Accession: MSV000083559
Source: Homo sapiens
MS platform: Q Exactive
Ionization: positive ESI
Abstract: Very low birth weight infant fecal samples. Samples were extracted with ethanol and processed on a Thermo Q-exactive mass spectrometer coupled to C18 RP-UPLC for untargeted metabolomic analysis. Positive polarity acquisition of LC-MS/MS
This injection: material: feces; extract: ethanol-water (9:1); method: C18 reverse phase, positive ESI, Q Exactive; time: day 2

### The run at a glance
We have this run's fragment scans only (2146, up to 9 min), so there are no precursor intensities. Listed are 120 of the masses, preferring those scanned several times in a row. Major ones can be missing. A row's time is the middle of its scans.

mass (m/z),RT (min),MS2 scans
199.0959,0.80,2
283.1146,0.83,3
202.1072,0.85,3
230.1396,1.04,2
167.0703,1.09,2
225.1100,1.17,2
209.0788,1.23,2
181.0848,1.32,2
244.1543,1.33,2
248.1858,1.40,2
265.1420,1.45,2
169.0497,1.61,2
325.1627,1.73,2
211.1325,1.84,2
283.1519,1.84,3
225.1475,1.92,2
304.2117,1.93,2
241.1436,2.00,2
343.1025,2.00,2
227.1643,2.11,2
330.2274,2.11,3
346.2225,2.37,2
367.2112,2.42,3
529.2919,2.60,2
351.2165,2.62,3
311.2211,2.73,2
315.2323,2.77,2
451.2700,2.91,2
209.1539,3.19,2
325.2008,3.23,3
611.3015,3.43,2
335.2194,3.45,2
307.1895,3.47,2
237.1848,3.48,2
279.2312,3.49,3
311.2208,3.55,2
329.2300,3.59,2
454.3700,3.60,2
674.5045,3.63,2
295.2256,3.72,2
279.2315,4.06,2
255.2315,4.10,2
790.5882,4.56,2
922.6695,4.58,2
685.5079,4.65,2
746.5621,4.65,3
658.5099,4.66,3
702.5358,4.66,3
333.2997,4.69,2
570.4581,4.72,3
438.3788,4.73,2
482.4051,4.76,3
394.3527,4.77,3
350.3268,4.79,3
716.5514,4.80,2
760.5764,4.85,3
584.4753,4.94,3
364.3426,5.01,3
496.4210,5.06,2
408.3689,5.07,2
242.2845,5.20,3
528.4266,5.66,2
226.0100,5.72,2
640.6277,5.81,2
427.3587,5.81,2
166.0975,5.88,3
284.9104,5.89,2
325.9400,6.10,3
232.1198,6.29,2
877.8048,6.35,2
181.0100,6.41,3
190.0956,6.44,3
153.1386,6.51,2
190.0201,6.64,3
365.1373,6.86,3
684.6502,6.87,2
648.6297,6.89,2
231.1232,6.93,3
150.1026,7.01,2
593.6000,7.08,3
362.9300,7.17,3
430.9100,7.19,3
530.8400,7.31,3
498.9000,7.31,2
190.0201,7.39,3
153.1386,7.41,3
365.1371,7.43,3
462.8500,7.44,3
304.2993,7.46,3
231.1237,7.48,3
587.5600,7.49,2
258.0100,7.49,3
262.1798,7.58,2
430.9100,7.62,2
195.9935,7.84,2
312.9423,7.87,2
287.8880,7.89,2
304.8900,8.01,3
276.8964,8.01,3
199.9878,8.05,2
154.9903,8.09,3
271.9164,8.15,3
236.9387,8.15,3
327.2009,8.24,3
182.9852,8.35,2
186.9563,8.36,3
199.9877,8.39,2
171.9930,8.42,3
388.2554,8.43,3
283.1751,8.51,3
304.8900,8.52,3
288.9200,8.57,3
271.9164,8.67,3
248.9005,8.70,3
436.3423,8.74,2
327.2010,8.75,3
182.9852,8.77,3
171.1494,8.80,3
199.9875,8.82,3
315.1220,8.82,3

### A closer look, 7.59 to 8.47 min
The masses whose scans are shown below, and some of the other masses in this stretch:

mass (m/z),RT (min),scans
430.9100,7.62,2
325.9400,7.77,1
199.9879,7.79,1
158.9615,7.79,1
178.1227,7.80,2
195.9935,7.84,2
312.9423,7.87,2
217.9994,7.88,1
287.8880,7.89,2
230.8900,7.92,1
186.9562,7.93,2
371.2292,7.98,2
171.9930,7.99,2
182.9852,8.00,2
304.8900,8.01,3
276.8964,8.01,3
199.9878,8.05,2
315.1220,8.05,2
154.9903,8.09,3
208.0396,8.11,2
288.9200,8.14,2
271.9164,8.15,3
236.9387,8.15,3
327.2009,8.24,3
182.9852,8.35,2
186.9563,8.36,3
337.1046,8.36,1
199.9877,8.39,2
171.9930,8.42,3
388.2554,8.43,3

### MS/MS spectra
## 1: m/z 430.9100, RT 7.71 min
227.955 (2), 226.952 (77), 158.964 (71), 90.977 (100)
Likely salt cluster ion.

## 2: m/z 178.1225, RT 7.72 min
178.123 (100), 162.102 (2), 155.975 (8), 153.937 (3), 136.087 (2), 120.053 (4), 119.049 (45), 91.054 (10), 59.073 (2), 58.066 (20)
C11H16NO+; most likely C11H15NO as [M+H]+. No structure assigned. This scan alone may not settle the call.
Peak formulas, by exact mass:
m/z 178.123 C11H16NO+ (precursor)
m/z 119.049 C8H7O+
m/z 91.054 C7H7+
m/z 58.066 C3H8N+

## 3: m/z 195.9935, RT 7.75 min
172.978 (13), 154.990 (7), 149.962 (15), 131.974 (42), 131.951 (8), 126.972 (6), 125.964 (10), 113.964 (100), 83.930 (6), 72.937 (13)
Likely inorganic or metal-containing ion.

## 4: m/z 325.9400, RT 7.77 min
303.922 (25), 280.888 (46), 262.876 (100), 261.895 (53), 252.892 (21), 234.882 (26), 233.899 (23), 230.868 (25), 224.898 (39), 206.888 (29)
Likely inorganic or metal-containing ion.

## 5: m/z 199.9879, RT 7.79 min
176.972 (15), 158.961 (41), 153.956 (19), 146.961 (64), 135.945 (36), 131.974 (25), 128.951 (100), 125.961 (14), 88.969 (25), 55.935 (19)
Likely inorganic or metal-containing ion.

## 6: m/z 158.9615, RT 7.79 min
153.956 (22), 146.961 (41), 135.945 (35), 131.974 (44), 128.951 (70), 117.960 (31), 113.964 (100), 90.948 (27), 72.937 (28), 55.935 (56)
Likely salt cluster ion.

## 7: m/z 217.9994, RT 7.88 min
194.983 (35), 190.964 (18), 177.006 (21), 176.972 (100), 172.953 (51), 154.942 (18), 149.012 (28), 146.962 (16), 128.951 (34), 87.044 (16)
Likely inorganic or metal-containing ion.

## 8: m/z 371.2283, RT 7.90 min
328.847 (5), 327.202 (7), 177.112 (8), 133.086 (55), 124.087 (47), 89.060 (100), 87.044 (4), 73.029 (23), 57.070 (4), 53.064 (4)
Tentatively Octaethylene glycol, OCCOCCOCCOCCOCCOCCOCCOCCO (C16H34O9, [M+H]+). Class: Organooxygen compounds.
Structure candidates for C16H34O9 [M+H]+, most likely first:
0.63 Octaethylene glycol, OCCOCCOCCOCCOCCOCCOCCOCCO
0.37 other
Peak formulas, by exact mass:
m/z 327.202 C14H31O8+
m/z 177.112 C8H17O4+
m/z 133.086 C6H13O3+
m/z 89.060 C4H9O2+
m/z 87.044 C4H7O2+
m/z 73.029 C3H5O2+

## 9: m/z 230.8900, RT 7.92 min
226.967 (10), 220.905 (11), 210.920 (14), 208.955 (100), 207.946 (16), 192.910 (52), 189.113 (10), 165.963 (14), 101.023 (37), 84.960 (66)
Likely inorganic or metal-containing ion. This scan alone may not settle the call.

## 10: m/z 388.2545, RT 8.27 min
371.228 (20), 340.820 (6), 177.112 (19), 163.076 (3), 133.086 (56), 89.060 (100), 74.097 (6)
[M+NH4]+ of C16H34O9, probably Octaethylene glycol, OCCOCCOCCOCCOCCOCCOCCOCCO. Class: Organooxygen compounds.
Structure candidates for C16H34O9 [M+NH4]+, most likely first:
0.90 Octaethylene glycol, OCCOCCOCCOCCOCCOCCOCCOCCO
0.10 other
Peak formulas, by exact mass:
m/z 371.228 C16H35O9+
m/z 177.112 C8H17O4+ from *CCOCCOCCOCCO
m/z 133.086 C6H13O3+ from *CCOCCOCCO
m/z 89.060 C4H9O2+ from *CCOCCO

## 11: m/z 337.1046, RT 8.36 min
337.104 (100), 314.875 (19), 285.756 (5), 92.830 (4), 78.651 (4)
Ion formula C18H18NaO5+; adduct and structure open. This ion alone may not settle the call.

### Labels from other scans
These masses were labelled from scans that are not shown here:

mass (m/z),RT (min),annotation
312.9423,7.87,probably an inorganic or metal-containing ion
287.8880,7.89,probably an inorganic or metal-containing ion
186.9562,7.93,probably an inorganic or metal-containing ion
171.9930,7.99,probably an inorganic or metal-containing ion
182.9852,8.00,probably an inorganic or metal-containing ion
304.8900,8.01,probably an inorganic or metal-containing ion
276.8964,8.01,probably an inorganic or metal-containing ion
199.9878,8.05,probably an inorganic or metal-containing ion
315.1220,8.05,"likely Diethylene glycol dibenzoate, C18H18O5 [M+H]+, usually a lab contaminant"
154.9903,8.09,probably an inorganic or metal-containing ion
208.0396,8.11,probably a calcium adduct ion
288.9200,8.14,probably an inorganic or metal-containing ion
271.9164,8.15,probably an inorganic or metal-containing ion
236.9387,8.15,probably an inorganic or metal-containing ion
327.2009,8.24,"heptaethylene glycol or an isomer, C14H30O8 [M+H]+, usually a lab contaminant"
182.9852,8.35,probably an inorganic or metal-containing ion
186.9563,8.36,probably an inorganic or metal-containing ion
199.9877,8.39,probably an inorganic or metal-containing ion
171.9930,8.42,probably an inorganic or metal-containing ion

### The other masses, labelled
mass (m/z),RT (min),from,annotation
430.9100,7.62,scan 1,probably a salt cluster ion
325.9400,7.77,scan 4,probably an inorganic or metal-containing ion
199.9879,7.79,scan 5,probably an inorganic or metal-containing ion
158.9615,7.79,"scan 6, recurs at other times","probably a salt cluster ion (perhaps background, or a peak's tail)"
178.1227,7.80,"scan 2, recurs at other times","probably C11H15NO [M+H]+ (perhaps background, or a peak's tail)"
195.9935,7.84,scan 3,probably an inorganic or metal-containing ion
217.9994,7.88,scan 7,probably an inorganic or metal-containing ion
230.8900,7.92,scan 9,probably an inorganic or metal-containing ion
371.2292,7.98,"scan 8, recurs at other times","tentatively Octaethylene glycol, C16H34O9 [M+H]+, usually a lab contaminant (perhaps background, or a peak's tail)"
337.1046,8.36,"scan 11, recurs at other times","probably C18H18NaO5+ (perhaps background, or a peak's tail)"
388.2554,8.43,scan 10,"likely Octaethylene glycol, C16H34O9 [M+NH4]+, usually a lab contaminant"